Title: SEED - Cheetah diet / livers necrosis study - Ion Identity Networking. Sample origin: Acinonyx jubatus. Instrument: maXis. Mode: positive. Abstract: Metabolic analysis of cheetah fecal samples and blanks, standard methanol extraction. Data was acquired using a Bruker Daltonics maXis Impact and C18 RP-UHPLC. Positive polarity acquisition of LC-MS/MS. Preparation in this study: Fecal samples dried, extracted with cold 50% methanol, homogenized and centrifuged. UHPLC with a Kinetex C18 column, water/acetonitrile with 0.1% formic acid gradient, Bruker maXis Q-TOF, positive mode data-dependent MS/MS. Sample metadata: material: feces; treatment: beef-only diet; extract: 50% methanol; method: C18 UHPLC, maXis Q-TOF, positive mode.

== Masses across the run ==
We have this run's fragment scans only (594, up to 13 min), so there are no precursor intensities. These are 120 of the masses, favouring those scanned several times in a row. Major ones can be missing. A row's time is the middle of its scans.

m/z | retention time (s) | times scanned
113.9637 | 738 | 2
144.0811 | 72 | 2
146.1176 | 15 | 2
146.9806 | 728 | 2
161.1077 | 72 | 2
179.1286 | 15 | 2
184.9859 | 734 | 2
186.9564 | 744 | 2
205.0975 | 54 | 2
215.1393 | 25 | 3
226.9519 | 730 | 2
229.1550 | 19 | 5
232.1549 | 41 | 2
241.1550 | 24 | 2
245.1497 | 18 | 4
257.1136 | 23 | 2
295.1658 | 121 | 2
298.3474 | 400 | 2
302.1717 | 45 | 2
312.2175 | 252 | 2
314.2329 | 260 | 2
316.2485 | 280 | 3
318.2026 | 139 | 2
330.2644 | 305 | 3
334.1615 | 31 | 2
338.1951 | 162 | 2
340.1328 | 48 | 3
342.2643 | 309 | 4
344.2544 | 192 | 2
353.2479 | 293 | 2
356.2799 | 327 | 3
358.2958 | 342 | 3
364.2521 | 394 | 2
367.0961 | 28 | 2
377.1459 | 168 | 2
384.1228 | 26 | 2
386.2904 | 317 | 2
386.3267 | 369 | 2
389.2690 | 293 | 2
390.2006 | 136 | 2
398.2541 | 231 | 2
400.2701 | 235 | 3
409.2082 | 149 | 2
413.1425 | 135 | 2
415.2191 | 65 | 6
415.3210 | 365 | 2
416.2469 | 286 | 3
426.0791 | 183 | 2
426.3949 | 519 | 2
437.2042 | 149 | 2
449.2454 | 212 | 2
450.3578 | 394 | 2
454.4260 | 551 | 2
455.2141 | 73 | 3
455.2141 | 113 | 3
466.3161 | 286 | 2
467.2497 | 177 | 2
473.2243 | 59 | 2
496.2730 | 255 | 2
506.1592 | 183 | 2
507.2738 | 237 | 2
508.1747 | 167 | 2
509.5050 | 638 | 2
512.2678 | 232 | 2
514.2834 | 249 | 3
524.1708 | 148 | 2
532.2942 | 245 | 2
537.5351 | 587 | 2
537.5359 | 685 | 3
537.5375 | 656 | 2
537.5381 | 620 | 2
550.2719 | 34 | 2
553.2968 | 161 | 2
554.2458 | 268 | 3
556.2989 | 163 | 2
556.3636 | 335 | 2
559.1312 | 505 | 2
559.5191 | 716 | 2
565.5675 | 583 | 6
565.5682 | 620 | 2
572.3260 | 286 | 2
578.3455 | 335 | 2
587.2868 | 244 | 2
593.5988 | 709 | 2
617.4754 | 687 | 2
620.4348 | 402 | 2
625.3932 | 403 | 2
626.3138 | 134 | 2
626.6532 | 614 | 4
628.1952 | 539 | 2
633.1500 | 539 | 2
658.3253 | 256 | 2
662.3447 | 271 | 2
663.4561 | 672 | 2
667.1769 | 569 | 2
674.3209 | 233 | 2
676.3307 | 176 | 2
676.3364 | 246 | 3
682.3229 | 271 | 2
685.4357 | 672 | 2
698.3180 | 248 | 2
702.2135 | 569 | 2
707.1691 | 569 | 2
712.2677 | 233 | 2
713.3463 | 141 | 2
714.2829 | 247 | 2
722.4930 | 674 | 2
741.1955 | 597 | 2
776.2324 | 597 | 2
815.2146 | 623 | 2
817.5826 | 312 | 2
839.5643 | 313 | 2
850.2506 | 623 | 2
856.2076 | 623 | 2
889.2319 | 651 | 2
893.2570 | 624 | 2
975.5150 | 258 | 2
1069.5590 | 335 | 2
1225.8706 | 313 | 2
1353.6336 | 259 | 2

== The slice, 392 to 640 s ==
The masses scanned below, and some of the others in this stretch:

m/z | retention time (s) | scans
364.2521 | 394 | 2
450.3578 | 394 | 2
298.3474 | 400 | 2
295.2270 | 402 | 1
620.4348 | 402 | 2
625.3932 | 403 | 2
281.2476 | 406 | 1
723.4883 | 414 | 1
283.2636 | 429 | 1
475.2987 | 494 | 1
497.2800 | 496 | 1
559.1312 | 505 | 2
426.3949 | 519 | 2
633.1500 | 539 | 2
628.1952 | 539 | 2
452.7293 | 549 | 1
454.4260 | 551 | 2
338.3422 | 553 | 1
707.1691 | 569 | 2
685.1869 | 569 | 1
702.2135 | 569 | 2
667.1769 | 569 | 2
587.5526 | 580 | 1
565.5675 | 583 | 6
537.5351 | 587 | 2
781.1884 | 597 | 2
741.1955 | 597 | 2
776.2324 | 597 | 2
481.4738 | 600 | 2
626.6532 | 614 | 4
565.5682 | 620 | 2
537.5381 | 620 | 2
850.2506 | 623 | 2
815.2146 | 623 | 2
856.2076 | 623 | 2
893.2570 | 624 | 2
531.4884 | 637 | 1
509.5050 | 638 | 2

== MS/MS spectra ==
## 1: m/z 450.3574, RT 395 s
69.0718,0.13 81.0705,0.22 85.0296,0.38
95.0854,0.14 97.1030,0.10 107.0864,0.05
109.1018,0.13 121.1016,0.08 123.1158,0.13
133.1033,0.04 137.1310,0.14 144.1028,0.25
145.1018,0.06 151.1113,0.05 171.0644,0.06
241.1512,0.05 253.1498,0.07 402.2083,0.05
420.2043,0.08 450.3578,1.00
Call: Composition C27H48NO4+; not identified further. A better scan would help confirm this.

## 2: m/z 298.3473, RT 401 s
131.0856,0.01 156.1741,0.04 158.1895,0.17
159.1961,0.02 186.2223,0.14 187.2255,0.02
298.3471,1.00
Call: Composition C20H44N+; not identified further. A better scan would help confirm this.

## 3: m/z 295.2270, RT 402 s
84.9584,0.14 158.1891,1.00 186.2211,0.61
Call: Best ion formula, uncertain: C18H31O3+. A better scan would help confirm this. Much of the strong signal is not assigned to this ion.

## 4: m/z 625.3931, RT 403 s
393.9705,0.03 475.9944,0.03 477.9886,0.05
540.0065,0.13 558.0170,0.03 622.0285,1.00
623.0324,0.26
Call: Best ion formula, uncertain: C34H57O10+. This spectrum alone may not be enough to confirm it. Much of the strong signal is not assigned to this ion.

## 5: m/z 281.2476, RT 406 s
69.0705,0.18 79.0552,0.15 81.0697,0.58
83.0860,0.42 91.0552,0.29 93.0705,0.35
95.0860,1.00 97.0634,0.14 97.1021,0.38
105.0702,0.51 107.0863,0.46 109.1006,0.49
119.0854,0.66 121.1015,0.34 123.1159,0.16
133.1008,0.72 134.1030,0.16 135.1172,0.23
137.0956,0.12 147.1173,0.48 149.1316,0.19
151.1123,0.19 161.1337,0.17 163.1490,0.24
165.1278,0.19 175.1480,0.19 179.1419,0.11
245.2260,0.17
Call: A weak lead: FA 18:1;O, C18H34O3, [M+H-H2O]+.
Fragment ions:
- 245.2260 C18H29+ loss of 2 H2O
- 165.1278 C11H17O+ loss of C7H16O
- 163.1490 C12H19+ loss of C6H14O2
- 151.1123 C10H15O+ loss of C8H18O
- 147.1173 C11H15+
- 137.0956 C9H13O+ loss of C9H20O
- 135.1172 C10H15+ loss of C8H18O2
- 133.1008 C10H13+
- 121.1015 C9H13+ loss of C9H20O2
- 119.0854 C9H11+
- 109.1006 C8H13+ loss of C10H20O2
- 107.0863 C8H11+ loss of C10H22O2
- 105.0702 C8H9+
- 97.1021 C7H13+ loss of C11H20O2
- 95.0860 C7H11+ loss of C11H22O2
- 93.0705 C7H9+ loss of C11H24O2
- 91.0552 C7H7+
- 83.0860 C6H11+ loss of C12H22O2
- 81.0697 C6H9+
- 79.0552 C6H7+
- 69.0705 C5H9+

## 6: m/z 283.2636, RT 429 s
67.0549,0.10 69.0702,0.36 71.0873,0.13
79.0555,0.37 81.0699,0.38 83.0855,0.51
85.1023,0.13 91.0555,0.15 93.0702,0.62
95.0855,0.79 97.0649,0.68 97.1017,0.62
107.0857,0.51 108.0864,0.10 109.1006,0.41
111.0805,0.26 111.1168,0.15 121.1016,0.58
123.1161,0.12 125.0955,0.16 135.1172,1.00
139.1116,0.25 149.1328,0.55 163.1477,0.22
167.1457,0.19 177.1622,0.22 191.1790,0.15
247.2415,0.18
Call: C18H35O2+; most likely C18H34O2 as [M+H]+. No structure assigned.
Fragment ions:
- 247.2415 C18H31+ loss of 2 H2O
- 149.1328 C11H17+
- 139.1116 C9H15O+ loss of C9H20O
- 135.1172 C10H15+
- 125.0955 C8H13O+ loss of C10H22O
- 123.1161 C9H15+ loss of C9H20O2
- 121.1016 C9H13+
- 111.1168 C8H15+ loss of C10H20O2
- 111.0805 C7H11O+ loss of C11H24O
- 109.1006 C8H13+ loss of C10H22O2
- 107.0857 C8H11+
- 97.1017 C7H13+ loss of C11H22O2
- 97.0649 C6H9O+ loss of C12H26O
- 95.0855 C7H11+ loss of C11H24O2
- 93.0702 C7H9+
- 85.1023 C6H13+ loss of C12H22O2
- 83.0855 C6H11+
- 81.0699 C6H9+
- 69.0702 C5H9+
- 67.0549 C5H7+

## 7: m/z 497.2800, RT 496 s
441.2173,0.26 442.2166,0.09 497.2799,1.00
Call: [M+Na]+ of C28H43O4P; best candidate, uncertain: bis(2,4-ditert-butylphenyl) hydrogen phosphate, CC(C)(C)c1ccc(OP(=O)(O)Oc2ccc(C(C)(C)C)cc2C(C)(C)C)c(C(C)(C)C)c1. This ion alone may not settle the call.
Fragment ions:
- 497.2799 precursor
- 441.2173 C24H35NaO4P+ loss of C4H8

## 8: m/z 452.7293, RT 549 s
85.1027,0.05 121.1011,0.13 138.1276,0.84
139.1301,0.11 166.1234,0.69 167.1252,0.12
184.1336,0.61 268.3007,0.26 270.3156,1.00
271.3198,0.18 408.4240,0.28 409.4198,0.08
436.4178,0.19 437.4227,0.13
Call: Fragments with one fitting formula: 166.1234 C10H16NO+, 138.1276 C9H16N+, 121.1011 C9H13+.

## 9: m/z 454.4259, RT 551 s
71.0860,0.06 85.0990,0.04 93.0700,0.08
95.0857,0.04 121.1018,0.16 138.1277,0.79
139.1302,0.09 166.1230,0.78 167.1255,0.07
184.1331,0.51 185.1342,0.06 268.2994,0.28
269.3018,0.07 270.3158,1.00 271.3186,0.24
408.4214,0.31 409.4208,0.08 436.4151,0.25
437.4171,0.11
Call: Tentatively 10-(octadecylamino)-10-oxodecanoic acid, CCCCCCCCCCCCCCCCCCNC(=O)CCCCCCCCC(=O)O or a related isomer (C28H55NO3, [M+H]+).
Fragment ions:
- 436.4151 C28H54NO2+ loss of H2O
- 408.4214 C27H54NO+ loss of CH2O2
- 270.3158 C18H40N+ loss of C10H16O3
- 268.2994 C18H38N+ loss of C10H18O3
- 184.1331 C10H18NO2+
- 166.1230 C10H16NO+
- 138.1277 C9H16N+
- 121.1018 C9H13+
- 95.0857 C7H11+
- 93.0700 C7H9+
- 71.0860 C5H11+

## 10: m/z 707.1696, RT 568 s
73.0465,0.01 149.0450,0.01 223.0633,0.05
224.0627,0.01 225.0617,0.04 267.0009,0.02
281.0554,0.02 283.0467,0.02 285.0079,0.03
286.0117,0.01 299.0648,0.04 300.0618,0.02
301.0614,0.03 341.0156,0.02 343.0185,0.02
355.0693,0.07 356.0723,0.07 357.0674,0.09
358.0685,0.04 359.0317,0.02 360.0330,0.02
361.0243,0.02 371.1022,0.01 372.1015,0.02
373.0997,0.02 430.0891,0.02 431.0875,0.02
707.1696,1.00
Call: Reads as siloxane background ion. A better scan would help confirm this.

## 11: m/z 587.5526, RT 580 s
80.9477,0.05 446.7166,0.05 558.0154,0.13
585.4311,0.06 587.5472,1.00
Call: Reads as inorganic or metal-containing ion. A better scan would help confirm this.

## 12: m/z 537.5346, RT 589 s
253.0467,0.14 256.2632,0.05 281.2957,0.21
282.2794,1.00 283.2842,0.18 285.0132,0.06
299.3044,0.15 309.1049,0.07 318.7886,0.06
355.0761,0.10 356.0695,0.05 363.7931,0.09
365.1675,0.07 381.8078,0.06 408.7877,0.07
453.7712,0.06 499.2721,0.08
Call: Tentatively N-[2-(hexadecanoylamino)ethyl]hexadecanamide, CCCCCCCCCCCCCCCC(=O)NCCNC(=O)CCCCCCCCCCCCCCC or a related isomer (C34H68N2O2, [M+H]+).
Fragment ions:
- 282.2794 C18H36NO+
- 281.2957 C18H37N2+
- 256.2632 C16H34NO+

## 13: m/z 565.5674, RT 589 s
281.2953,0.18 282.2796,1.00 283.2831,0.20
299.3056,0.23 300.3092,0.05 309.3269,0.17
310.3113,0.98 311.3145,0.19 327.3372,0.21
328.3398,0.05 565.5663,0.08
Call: Likely N-[2-(hexadecanoylamino)ethyl]octadecanamide, CCCCCCCCCCCCCCCCCC(=O)NCCNC(=O)CCCCCCCCCCCCCCC or a close isomer (C36H72N2O2, [M+H]+). Likely class: Fatty Acyls.
Fragment ions:
- 565.5663 precursor
- 327.3372 C20H43N2O+
- 310.3113 C20H40NO+
- 309.3269 C20H41N2+
- 299.3056 C18H39N2O+
- 282.2796 C18H36NO+
- 281.2953 C18H37N2+

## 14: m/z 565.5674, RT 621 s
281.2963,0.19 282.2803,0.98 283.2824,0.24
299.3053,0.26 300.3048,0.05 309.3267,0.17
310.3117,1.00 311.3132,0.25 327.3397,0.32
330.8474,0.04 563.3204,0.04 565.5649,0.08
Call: Likely N-[2-(hexadecanoylamino)ethyl]octadecanamide, CCCCCCCCCCCCCCCCCC(=O)NCCNC(=O)CCCCCCCCCCCCCCC or a close isomer (C36H72N2O2, [M+H]+).
Fragment ions:
- 565.5649 precursor
- 310.3117 C20H40NO+
- 309.3267 C20H41N2+
- 299.3053 C18H39N2O+
- 282.2803 C18H36NO+
- 281.2963 C18H37N2+

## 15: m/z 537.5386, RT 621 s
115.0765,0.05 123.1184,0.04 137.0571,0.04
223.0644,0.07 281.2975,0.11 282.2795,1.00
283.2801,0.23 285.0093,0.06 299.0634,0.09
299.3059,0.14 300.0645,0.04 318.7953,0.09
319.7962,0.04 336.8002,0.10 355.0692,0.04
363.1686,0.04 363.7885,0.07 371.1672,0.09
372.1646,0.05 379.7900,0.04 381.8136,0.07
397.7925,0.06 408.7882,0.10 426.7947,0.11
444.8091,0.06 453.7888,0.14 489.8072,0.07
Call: Tentatively N-[2-(hexadecanoylamino)ethyl]hexadecanamide, CCCCCCCCCCCCCCCC(=O)NCCNC(=O)CCCCCCCCCCCCCCC or a related isomer (C34H68N2O2, [M+H]+). A better scan would help confirm this.
Fragment ions:
- 299.3059 C18H39N2O+
- 282.2795 C18H36NO+
- 115.0765 C6H11O2+

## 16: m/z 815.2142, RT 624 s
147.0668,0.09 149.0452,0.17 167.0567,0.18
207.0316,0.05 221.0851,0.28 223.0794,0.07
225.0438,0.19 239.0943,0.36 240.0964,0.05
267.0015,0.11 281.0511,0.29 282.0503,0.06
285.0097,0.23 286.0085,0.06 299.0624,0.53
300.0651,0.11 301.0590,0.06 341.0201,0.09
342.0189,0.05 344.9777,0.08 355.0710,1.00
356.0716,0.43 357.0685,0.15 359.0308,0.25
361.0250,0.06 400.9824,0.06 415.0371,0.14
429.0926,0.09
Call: Fragments with one fitting formula: 167.0567 C6H7N4O2+, 147.0668 C7H7N4+.

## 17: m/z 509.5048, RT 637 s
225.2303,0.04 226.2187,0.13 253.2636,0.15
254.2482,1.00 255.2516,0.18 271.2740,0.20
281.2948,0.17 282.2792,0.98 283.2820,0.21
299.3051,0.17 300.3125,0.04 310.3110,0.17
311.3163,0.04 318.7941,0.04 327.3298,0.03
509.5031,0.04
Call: Tentatively N-[2-(tetradecanoylamino)ethyl]hexadecanamide, CCCCCCCCCCCCCCCC(=O)NCCNC(=O)CCCCCCCCCCCCC or a related isomer (C32H64N2O2, [M+H]+). Likely class: Fatty Acyls.
Fragment ions:
- 509.5031 precursor
- 310.3110 C20H40NO+ loss of C12H25NO
- 299.3051 C18H39N2O+
- 282.2792 C18H36NO+
- 281.2948 C18H37N2+
- 271.2740 C16H35N2O+
- 254.2482 C16H32NO+
- 253.2636 C16H33N2+

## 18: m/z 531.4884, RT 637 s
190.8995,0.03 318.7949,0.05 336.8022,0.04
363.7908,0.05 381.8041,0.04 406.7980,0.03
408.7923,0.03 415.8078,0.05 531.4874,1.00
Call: Comes out with scan 17, and together they fit one molecule, C32H64N2O2, as [M+H]+ there and [M+Na]+ here. The ion is then C32H64N2NaO2+.

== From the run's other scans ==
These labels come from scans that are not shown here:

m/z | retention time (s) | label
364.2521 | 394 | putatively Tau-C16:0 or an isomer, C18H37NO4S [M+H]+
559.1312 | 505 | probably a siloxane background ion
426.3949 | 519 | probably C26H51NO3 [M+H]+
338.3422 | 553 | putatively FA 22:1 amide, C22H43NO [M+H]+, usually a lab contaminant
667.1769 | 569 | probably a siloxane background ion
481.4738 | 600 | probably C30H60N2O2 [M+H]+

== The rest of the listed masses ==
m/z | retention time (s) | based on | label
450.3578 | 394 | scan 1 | probably C27H48NO4+
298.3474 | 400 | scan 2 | probably C20H44N+
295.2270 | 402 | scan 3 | tentatively C18H31O3+ (the spectrum may be mixed)
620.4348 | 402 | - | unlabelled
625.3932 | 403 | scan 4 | tentatively C34H57O10+ (the spectrum may be mixed)
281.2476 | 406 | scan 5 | tentatively FA 18:1;O, C18H34O3 [M+H-H2O]+
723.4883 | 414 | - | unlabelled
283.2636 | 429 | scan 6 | probably C18H34O2 [M+H]+
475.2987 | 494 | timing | probably [M+H]+ of the molecule that gives 497.2800 (C28H43O4P), usually a lab contaminant
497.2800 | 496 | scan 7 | tentatively bis(2,4-ditert-butylphenyl) hydrogen phosphate, C28H43O4P [M+Na]+, usually a lab contaminant
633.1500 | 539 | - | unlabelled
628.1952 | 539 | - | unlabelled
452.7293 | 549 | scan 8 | unlabelled
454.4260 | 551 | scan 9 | tentatively 10-(octadecylamino)-10-oxodecanoic acid or an isomer, C28H55NO3 [M+H]+, usually a lab contaminant
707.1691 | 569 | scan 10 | probably a siloxane background ion
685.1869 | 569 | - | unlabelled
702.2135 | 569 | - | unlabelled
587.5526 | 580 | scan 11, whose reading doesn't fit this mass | unlabelled
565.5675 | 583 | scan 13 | likely N-[2-(hexadecanoylamino)ethyl]octadecanamide or an isomer, C36H72N2O2 [M+H]+, usually a lab contaminant
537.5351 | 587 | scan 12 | tentatively N-[2-(hexadecanoylamino)ethyl]hexadecanamide or an isomer, C34H68N2O2 [M+H]+, usually a lab contaminant
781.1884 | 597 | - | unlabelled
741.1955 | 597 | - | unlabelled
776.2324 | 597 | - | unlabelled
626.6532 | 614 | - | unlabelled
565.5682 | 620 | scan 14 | likely N-[2-(hexadecanoylamino)ethyl]octadecanamide or an isomer, C36H72N2O2 [M+H]+, usually a lab contaminant
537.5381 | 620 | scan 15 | tentatively N-[2-(hexadecanoylamino)ethyl]hexadecanamide or an isomer, C34H68N2O2 [M+H]+, usually a lab contaminant
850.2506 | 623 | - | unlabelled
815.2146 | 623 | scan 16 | unlabelled
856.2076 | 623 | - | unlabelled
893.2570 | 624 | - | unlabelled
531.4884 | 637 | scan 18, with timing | probably [M+Na]+ of the molecule that gives 509.5050 (C32H64N2O2), usually a lab contaminant
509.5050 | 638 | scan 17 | tentatively N-[2-(tetradecanoylamino)ethyl]hexadecanamide or an isomer, C32H64N2O2 [M+H]+, usually a lab contaminant

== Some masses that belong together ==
- At 496 s, 2 masses probably come from one molecule, tentatively bis(2,4-ditert-butylphenyl) hydrogen phosphate (C28H43O4P), usually a lab contaminant: 497.2800 [M+Na]+ and 475.2987 [M+H]+.
- At 638 s, 2 masses probably come from one molecule, tentatively N-[2-(tetradecanoylamino)ethyl]hexadecanamide or an isomer (C32H64N2O2), usually a lab contaminant: 509.5050 [M+H]+ and 531.4884 [M+Na]+.